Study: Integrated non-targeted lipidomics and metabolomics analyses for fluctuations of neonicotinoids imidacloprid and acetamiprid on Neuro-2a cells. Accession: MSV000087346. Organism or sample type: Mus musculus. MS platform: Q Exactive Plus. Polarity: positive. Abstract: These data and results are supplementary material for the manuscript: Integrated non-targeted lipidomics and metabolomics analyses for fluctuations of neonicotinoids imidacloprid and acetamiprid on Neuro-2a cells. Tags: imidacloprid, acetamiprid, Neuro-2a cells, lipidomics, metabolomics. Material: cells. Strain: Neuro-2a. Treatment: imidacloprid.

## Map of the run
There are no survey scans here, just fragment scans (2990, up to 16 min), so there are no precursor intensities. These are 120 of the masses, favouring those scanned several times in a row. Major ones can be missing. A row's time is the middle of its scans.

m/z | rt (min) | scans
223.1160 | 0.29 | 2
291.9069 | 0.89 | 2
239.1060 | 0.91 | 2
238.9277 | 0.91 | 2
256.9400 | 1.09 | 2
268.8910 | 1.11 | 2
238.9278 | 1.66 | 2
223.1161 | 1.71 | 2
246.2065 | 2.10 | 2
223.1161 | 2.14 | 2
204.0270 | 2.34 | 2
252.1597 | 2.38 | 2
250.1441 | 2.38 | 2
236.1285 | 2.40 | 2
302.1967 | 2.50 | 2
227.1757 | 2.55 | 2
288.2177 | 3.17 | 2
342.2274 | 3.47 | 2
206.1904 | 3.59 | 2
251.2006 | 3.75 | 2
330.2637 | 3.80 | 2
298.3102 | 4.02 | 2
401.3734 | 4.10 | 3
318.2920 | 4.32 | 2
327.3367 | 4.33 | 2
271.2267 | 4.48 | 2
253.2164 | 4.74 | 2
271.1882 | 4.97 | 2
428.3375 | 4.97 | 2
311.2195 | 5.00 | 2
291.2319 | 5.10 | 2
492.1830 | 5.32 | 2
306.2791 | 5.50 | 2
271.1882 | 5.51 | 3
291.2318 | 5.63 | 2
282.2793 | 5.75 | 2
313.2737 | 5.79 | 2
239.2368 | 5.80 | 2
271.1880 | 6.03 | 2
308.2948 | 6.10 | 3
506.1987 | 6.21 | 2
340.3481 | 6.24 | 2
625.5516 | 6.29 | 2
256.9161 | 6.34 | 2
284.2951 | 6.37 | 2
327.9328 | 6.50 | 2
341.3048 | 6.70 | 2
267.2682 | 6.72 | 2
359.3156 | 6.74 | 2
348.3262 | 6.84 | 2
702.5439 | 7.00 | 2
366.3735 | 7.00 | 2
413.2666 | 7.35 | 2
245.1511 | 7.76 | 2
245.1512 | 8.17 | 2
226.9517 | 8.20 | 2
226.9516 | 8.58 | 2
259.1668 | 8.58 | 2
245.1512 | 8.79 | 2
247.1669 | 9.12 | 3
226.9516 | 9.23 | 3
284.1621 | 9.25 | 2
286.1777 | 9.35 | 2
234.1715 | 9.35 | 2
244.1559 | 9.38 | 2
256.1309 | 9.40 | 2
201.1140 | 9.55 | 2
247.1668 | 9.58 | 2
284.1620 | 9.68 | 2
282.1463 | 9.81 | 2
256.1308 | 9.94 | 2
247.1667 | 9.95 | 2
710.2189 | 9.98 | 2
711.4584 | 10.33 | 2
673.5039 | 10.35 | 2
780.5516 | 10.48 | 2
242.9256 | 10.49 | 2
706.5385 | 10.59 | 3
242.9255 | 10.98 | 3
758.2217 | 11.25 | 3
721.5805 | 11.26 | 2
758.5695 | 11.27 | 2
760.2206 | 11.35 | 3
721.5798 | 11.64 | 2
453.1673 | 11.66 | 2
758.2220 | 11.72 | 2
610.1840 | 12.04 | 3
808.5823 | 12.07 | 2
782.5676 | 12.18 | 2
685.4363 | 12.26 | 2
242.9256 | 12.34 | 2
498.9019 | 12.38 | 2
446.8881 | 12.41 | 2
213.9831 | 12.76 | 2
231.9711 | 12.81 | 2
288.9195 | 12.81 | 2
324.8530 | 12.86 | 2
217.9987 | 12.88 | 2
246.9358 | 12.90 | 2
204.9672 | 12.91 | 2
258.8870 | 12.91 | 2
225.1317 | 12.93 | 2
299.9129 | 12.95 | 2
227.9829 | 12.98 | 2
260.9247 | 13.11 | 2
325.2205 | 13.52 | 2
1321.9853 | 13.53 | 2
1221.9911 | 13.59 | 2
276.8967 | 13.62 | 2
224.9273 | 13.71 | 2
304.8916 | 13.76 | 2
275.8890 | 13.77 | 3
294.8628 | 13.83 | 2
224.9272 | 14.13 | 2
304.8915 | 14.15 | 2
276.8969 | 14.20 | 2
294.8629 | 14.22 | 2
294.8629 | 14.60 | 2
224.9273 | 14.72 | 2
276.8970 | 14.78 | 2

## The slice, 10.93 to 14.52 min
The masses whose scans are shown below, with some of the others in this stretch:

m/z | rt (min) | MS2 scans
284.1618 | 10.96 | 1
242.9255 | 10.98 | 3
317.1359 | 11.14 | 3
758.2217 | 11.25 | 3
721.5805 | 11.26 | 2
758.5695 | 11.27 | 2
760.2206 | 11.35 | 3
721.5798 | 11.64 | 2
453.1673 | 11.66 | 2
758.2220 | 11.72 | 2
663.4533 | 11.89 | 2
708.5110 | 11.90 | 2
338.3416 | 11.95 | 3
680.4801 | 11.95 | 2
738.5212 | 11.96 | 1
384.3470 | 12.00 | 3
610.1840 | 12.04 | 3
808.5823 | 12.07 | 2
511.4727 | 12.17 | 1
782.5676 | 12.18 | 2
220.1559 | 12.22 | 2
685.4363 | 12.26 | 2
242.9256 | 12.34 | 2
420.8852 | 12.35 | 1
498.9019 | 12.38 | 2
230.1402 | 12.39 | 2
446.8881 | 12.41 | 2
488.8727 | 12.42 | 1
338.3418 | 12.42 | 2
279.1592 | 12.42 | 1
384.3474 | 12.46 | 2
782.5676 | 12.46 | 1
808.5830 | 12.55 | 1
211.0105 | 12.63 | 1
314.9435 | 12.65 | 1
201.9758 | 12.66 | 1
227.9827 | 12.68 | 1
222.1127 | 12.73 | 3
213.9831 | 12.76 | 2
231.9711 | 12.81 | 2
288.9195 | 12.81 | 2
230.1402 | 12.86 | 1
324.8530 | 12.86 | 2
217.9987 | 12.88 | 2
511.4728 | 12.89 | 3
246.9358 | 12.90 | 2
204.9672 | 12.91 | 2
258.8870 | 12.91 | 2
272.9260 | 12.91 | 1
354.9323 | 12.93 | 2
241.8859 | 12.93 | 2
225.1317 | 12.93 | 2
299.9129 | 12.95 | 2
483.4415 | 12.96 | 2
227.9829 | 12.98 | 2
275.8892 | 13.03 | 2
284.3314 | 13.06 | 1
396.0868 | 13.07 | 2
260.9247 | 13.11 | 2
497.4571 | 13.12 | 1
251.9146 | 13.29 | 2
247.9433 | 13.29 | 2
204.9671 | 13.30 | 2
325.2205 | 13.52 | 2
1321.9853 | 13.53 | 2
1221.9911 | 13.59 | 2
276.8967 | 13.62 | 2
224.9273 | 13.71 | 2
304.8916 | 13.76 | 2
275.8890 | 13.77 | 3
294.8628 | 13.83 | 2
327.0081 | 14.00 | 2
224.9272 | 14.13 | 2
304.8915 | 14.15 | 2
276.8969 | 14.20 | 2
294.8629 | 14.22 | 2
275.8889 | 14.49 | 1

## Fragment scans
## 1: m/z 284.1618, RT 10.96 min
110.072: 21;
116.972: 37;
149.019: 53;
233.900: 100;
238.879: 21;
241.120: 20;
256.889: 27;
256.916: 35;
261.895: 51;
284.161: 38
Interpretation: Fragments with one fitting formula: 110.072 C5H8N3+. Commonly read as 110.072 (histidine immonium), though other structures fit.

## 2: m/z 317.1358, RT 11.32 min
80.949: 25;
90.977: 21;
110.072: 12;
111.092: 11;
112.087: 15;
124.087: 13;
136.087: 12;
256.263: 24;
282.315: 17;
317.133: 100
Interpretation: Fragments with one fitting formula: 136.087 C7H10N3+, 124.087 C6H10N3+, 112.087 C5H10N3+, 111.092 C6H11N2+, 110.072 C5H8N3+. Commonly read as 110.072 (histidine immonium), though other structures fit.

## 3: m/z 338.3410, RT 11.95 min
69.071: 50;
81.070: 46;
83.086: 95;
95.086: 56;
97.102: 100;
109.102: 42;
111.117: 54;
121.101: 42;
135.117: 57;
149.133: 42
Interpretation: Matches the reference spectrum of FA 22:1 amide: C22H43NO, ion [M+H]+. Belongs to fatty acid amide.
Assigned peaks: 69.071 C5H9+; 81.070 C6H9+; 83.086 C6H11+; 95.086 C7H11+; 97.102 C7H13+; 109.102 C8H13+; 111.117 C8H15+; 121.101 C9H13+; 135.117 C10H15+; 149.133 C11H17+

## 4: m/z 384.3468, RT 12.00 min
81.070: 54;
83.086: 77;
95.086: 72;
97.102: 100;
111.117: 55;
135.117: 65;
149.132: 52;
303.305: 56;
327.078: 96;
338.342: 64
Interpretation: Likely formula C23H45NO3 ([M+H]+, ion C23H46NO3+). (p = 0.94).
Assigned peaks: 81.070 C6H9+; 83.086 C6H11+; 95.086 C7H11+; 97.102 C7H13+; 111.117 C8H15+; 135.117 C10H15+; 149.132 C11H17+; 303.305 C22H39+; 338.342 C22H44NO+ (loss of CH2O2)

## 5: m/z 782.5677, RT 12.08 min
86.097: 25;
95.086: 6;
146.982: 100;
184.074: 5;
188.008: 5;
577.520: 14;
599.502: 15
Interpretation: Lipid PC 34:1 (C42H82NO8P, [M+Na]+); chains and positions are not fixed. (p = 0.93).
Assigned peaks: 86.097 C5H12N+; 95.086 C7H11+; 146.982 C2H5NaO4P+; 188.008 C4H8NNaO4P+; 599.502 C37H68NaO4+ (loss of C5H14NO4P)

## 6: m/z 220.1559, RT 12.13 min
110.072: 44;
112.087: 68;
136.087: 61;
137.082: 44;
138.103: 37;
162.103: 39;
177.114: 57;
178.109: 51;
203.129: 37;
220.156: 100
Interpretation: Tentative composition C11H18N5+. (p = 0.52).
Assigned peaks: 110.072 C5H8N3+ (loss of C6H10N2); 112.087 C5H10N3+ (loss of C6H8N2); 136.087 C7H10N3+ (loss of C4H8N2); 137.082 C6H9N4+ (loss of C5H9N); 138.103 C7H12N3+ (loss of C4H6N2); 162.103 C9H12N3+ (loss of C2H6N2); 178.109 C8H12N5+ (loss of C3H6); 203.129 C11H15N4+ (loss of NH3); 220.156 C11H18N5+ (precursor)

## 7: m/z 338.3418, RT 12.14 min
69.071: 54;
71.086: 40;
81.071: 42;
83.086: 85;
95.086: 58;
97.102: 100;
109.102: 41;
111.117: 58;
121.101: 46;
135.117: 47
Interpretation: Ion formula C22H44NO+; adduct and structure open. (p = 0.99). Likely class: Fatty Acyls.
Assigned peaks: 69.071 C5H9+; 71.086 C5H11+; 81.071 C6H9+; 83.086 C6H11+; 95.086 C7H11+; 97.102 C7H13+; 109.102 C8H13+; 111.117 C8H15+; 121.101 C9H13+; 135.117 C10H15+

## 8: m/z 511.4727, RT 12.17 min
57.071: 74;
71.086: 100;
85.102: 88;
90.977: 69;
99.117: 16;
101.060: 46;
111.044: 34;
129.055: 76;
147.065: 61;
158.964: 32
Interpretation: Ion formula C32H63O4+; adduct and structure open. (p = 0.98). Likely class: Fatty Acyls.
Assigned peaks: 57.071 C4H9+; 71.086 C5H11+; 85.102 C6H13+; 99.117 C7H15+; 101.060 C5H9O2+; 111.044 C6H7O2+; 129.055 C6H9O3+; 147.065 C6H11O4+

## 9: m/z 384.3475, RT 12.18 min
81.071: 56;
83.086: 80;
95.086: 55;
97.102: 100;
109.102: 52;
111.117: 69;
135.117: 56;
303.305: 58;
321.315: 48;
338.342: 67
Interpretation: Ion formula C23H46NO3+; adduct and structure open. (p = 0.99).
Chance of each structure for C23H42O3 [M+NH4]+: CCCCCCCCC=CCCCCCCCCCCCC(=O)OC=O (in silico) 0.14; other 0.86
Assigned peaks: 81.071 C6H9+; 83.086 C6H11+; 95.086 C7H11+; 97.102 C7H13+; 109.102 C8H13+; 111.117 C8H15+; 135.117 C10H15+; 303.305 C22H39+; 321.315 C22H41O+ (loss of CH5NO2); 338.342 C22H44NO+ (loss of CH2O2)

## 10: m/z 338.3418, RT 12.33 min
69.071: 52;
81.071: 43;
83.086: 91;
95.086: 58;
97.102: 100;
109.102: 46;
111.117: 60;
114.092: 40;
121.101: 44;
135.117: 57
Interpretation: Ion formula C22H44NO+; adduct and structure open. (p = 0.99). Likely class: Fatty Acyls.
Assigned peaks: 69.071 C5H9+; 81.071 C6H9+; 83.086 C6H11+; 95.086 C7H11+; 97.102 C7H13+; 109.102 C8H13+; 111.117 C8H15+; 114.092 C6H12NO+; 121.101 C9H13+; 135.117 C10H15+

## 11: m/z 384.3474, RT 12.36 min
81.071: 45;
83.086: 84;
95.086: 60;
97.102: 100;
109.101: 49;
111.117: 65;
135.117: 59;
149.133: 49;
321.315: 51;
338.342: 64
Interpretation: Ion formula C23H46NO3+; adduct and structure open. (p = 0.95).
Assigned peaks: 81.071 C6H9+; 83.086 C6H11+; 95.086 C7H11+; 97.102 C7H13+; 109.101 C8H13+; 111.117 C8H15+; 135.117 C10H15+; 149.133 C11H17+; 321.315 C22H41O+ (loss of CH5NO2); 338.342 C22H44NO+ (loss of CH2O2)

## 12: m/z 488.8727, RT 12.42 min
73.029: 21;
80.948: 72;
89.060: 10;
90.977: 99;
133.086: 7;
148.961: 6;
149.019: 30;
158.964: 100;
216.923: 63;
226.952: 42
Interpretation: Reads as inorganic or metal-containing ion. (p = 0.80)

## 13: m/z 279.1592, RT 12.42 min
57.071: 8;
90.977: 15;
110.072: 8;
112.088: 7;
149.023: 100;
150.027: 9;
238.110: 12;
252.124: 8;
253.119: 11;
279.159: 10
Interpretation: Ion formula C16H23O4+; adduct and structure open. (p = 1.00). Likely class: Benzene and substituted derivatives.
Chance of each structure for C16H22O4 [M+H]+: Dibutyl phthalate, CCCCOC(=O)c1ccccc1C(=O)OCCCC 0.22; Diisobutyl phthalate, CC(C)COC(=O)c1ccccc1C(=O)OCC(C)C 0.06; Octyl hydrogen phthalate, CCCCCCCCOC(=O)c1ccccc1C(=O)O 0.06; other 0.66
Assigned peaks: 57.071 C4H9+; 149.023 C8H5O3+ (loss of C8H18O); 279.159 C16H23O4+ (precursor)

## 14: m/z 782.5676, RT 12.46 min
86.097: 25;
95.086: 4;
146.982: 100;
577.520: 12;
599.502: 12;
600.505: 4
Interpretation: Lipid PC 34:1 (C42H82NO8P, [M+Na]+); chains and positions are not fixed. (p = 0.93).
Assigned peaks: 86.097 C5H12N+; 95.086 C7H11+; 146.982 C2H5NaO4P+; 599.502 C37H68NaO4+ (loss of C5H14NO4P)

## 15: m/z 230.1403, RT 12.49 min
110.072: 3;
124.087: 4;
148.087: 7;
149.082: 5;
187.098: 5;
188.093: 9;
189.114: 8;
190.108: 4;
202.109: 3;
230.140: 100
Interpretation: Tentative composition C12H16N5+. (p = 0.51).
Assigned peaks: 110.072 C5H8N3+ (loss of C7H8N2); 124.087 C6H10N3+ (loss of C6H6N2); 148.087 C8H10N3+ (loss of C4H6N2); 149.082 C7H9N4+ (loss of C5H7N); 187.098 C10H11N4+ (loss of C2H5N); 188.093 C9H10N5+ (loss of C3H6); 189.114 C10H13N4+ (loss of C2H3N); 202.109 C10H12N5+ (loss of C2H4); 230.140 C12H16N5+ (precursor)

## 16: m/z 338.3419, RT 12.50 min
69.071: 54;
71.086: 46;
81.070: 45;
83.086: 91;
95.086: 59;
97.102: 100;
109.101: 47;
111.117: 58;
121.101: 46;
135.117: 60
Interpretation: FA 22:1 amide, C22H43NO, [M+H]+ (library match).
Assigned peaks: 69.071 C5H9+; 71.086 C5H11+; 81.070 C6H9+; 83.086 C6H11+; 95.086 C7H11+; 97.102 C7H13+; 109.101 C8H13+; 111.117 C8H15+; 121.101 C9H13+; 135.117 C10H15+

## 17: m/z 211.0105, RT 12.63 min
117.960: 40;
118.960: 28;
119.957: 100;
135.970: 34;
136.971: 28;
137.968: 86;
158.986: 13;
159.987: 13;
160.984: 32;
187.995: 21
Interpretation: Reads as inorganic or metal-containing ion. (p = 0.80)

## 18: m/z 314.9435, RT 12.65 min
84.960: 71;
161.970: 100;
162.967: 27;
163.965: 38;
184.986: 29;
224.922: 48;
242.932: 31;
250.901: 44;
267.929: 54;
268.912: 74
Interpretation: Reads as inorganic or metal-containing ion. (p = 0.80)

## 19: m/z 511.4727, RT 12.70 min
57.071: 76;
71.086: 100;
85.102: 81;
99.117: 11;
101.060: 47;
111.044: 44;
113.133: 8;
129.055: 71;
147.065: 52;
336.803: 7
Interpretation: Ion formula C32H63O4+; adduct and structure open. (p = 0.98).
Assigned peaks: 57.071 C4H9+; 71.086 C5H11+; 85.102 C6H13+; 99.117 C7H15+; 101.060 C5H9O2+; 111.044 C6H7O2+; 113.133 C8H17+; 129.055 C6H9O3+; 147.065 C6H11O4+

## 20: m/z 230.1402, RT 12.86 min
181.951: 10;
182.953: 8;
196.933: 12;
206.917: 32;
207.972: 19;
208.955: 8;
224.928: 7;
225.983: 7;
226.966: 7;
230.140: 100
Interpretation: Tentative composition C12H16N5+. This spectrum alone may not be enough to confirm it.

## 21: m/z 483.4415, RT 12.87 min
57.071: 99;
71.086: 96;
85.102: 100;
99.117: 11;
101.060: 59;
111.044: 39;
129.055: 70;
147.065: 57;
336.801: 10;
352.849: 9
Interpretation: Likely formula C30H58O4 ([M+H]+, ion C30H59O4+). (p = 0.96). Likely class: Fatty Acyls.
Chance of each structure for C30H58O4 [M+H]+: bis(10-methylundecyl) hexanedioate, CC(C)CCCCCCCCCOC(=O)CCCCC(=O)OCCCCCCCCCC(C)C 0.24; didodecyl hexanedioate, CCCCCCCCCCCCOC(=O)CCCCC(=O)OCCCCCCCCCCCC 0.09; bis(2-ethyldecyl) hexanedioate, CCCCCCCCC(CC)COC(=O)CCCCC(=O)OCC(CC)CCCCCCCC 0.05; bis(2-butyloctyl) hexanedioate, CCCCCCC(CCCC)COC(=O)CCCCC(=O)OCC(CCCC)CCCCCC 0.04; other 0.58
Assigned peaks: 57.071 C4H9+; 71.086 C5H11+; 85.102 C6H13+; 99.117 C7H15+; 101.060 C5H9O2+; 111.044 C6H7O2+; 129.055 C6H9O3+; 147.065 C6H11O4+

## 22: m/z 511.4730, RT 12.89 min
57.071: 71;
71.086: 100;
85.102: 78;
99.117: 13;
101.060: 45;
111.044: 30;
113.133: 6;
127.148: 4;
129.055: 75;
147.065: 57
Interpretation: Ion formula C32H63O4+; adduct and structure open. (p = 0.98). Likely class: Fatty Acyls.
Assigned peaks: 57.071 C4H9+; 71.086 C5H11+; 85.102 C6H13+; 99.117 C7H15+; 101.060 C5H9O2+; 111.044 C6H7O2+; 113.133 C8H17+; 127.148 C9H19+; 129.055 C6H9O3+; 147.065 C6H11O4+

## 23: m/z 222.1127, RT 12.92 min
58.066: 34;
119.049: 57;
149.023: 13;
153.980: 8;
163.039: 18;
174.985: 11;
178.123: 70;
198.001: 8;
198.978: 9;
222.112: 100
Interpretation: Ion formula C12H16NO3+; adduct and structure open. (p = 1.00).
Chance of each structure for C12H16NO3 [M]+: C[N+](C)(C)CC(=O)c1ccc(C(=O)O)cc1 (in silico) 0.09; C[N+](C)(C)C(C(=O)O)C(=O)c1ccccc1 (in silico) 0.07; other 0.84
Assigned peaks: 58.066 C3H8N+ (loss of C9H8O3); 119.049 C8H7O+ (loss of C4H9NO2); 149.023 C8H5O3+ (loss of C4H11N); 163.039 C9H7O3+ (loss of C3H9N); 178.123 C11H16NO+ (loss of CO2); 222.112 C12H16NO3+ (precursor)

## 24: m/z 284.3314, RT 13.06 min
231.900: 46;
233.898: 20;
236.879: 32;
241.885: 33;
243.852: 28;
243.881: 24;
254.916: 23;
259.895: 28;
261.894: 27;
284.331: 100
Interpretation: Unknown.

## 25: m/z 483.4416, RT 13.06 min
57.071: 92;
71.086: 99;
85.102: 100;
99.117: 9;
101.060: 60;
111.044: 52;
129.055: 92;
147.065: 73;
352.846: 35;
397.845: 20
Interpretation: Likely formula C30H58O4 ([M+H]+, ion C30H59O4+). (p = 0.95). Likely class: Fatty Acyls.
Chance of each structure for C30H58O4 [M+H]+: bis(10-methylundecyl) hexanedioate, CC(C)CCCCCCCCCOC(=O)CCCCC(=O)OCCCCCCCCCC(C)C 0.24; didodecyl hexanedioate, CCCCCCCCCCCCOC(=O)CCCCC(=O)OCCCCCCCCCCCC 0.09; bis(2-ethyldecyl) hexanedioate, CCCCCCCCC(CC)COC(=O)CCCCC(=O)OCC(CC)CCCCCCCC 0.05; bis(2-butyloctyl) hexanedioate, CCCCCCC(CCCC)COC(=O)CCCCC(=O)OCC(CCCC)CCCCCC 0.04; other 0.58
Assigned peaks: 57.071 C4H9+; 71.086 C5H11+; 85.102 C6H13+; 99.117 C7H15+; 101.060 C5H9O2+; 111.044 C6H7O2+; 129.055 C6H9O3+; 147.065 C6H11O4+

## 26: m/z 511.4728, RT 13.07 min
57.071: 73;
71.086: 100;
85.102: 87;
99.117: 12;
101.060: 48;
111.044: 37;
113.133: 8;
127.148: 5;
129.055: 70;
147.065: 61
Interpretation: Ion formula C32H63O4+; adduct and structure open. (p = 0.98). Likely class: Fatty Acyls.
Assigned peaks: 57.071 C4H9+; 71.086 C5H11+; 85.102 C6H13+; 99.117 C7H15+; 101.060 C5H9O2+; 111.044 C6H7O2+; 113.133 C8H17+; 127.148 C9H19+; 129.055 C6H9O3+; 147.065 C6H11O4+

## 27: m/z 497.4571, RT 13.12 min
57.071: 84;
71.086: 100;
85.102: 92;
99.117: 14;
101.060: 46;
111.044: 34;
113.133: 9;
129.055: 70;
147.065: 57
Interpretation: Formula C31H60O4 ([M+H]+), rings plus double bonds: 2. No structure assigned.
Assigned peaks: 57.071 C4H9+; 71.086 C5H11+; 85.102 C6H13+; 99.117 C7H15+; 101.060 C5H9O2+; 111.044 C6H7O2+; 113.133 C8H17+; 129.055 C6H9O3+; 147.065 C6H11O4+

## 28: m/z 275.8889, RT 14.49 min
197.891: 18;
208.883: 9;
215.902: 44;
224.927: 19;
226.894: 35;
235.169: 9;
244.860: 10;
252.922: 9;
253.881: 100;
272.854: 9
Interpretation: Reads as inorganic or metal-containing ion. (p = 0.80)

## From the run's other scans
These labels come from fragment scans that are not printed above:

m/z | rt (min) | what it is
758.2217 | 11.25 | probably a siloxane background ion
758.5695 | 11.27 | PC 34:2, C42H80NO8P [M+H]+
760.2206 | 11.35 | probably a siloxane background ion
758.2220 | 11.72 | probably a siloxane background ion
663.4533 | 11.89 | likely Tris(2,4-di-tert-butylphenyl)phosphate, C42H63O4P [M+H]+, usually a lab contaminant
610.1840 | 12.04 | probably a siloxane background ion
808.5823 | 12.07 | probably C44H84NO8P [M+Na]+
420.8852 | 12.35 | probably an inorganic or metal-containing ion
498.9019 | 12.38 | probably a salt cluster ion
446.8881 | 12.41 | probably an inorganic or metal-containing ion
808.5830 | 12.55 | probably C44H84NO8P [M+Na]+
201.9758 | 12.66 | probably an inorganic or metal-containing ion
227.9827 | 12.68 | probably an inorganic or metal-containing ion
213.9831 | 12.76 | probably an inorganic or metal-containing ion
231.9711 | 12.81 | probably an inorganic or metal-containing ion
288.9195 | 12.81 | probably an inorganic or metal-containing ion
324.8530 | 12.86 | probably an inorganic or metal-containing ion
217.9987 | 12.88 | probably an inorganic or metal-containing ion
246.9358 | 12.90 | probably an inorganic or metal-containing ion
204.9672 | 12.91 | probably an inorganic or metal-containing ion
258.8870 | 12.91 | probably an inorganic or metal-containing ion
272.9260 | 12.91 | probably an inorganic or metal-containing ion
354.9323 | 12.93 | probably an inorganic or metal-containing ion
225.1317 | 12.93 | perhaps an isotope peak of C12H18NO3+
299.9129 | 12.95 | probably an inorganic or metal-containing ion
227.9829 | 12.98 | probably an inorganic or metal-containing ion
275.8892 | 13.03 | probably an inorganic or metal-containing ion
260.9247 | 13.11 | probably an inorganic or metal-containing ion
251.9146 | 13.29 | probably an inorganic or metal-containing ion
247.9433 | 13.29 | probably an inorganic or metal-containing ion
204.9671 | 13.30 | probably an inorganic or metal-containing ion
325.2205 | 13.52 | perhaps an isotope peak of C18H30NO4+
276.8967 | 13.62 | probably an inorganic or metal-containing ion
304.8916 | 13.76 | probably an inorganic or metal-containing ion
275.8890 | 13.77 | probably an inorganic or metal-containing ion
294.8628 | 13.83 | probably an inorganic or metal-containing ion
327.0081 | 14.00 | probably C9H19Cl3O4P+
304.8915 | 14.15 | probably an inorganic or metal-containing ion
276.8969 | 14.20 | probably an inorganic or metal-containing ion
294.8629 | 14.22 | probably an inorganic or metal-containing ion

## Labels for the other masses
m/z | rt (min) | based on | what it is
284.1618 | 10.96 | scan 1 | unknown
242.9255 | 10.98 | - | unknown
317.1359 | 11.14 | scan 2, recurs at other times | unknown (perhaps background, or a peak's tail)
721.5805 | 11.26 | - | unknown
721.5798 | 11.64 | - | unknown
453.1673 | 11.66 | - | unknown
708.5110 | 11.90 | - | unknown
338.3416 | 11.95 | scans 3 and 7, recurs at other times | putatively FA 22:1 amide, C22H43NO [M+H]+, usually a lab contaminant (perhaps background, or a peak's tail)
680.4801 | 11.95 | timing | probably [M+NH4]+ of the molecule that gives 663.4533 (likely Tris(2,4-di-tert-butylphenyl)phosphate), usually a lab contaminant
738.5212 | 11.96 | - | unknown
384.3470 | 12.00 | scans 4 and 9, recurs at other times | probably C23H45NO3 [M+H]+ (perhaps background, or a peak's tail)
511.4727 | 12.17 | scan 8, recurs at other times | C32H63O4+ (perhaps background, or a peak's tail)
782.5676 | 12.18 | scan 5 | PC 34:1, C42H82NO8P [M+Na]+
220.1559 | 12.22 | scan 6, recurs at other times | tentatively C11H18N5+ (perhaps background, or a peak's tail)
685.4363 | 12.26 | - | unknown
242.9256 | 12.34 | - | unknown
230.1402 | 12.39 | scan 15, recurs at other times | tentatively C12H16N5+ (perhaps background, or a peak's tail)
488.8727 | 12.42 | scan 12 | probably an inorganic or metal-containing ion
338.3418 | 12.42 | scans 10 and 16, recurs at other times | putatively FA 22:1 amide, C22H43NO [M+H]+, usually a lab contaminant (perhaps background, or a peak's tail)
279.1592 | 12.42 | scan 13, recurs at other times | C16H23O4+ (perhaps background, or a peak's tail)
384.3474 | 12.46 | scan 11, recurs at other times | C23H46NO3+ (perhaps background, or a peak's tail)
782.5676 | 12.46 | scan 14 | PC 34:1, C42H82NO8P [M+Na]+
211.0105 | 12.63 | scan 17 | probably an inorganic or metal-containing ion
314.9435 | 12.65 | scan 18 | probably an inorganic or metal-containing ion
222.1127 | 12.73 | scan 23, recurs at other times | C12H16NO3+ (perhaps background, or a peak's tail)
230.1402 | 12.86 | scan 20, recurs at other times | tentatively C12H16N5+ (perhaps background, or a peak's tail)
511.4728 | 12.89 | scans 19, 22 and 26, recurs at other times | C32H63O4+ (perhaps background, or a peak's tail)
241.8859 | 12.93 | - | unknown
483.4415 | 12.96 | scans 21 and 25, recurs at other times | probably C30H58O4 [M+H]+ (perhaps background, or a peak's tail)
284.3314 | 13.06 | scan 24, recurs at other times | unknown (perhaps background, or a peak's tail)
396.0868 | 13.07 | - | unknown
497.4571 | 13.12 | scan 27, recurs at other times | probably C31H60O4 [M+H]+ (perhaps background, or a peak's tail)
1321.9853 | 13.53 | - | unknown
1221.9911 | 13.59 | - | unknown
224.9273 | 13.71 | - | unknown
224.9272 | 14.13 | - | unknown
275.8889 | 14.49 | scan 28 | probably an inorganic or metal-containing ion

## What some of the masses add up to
- At 11.89 min, 2 masses probably come from one molecule, likely Tris(2,4-di-tert-butylphenyl)phosphate (C42H63O4P), usually a lab contaminant: 663.4533 [M+H]+ and 680.4801 [M+NH4]+.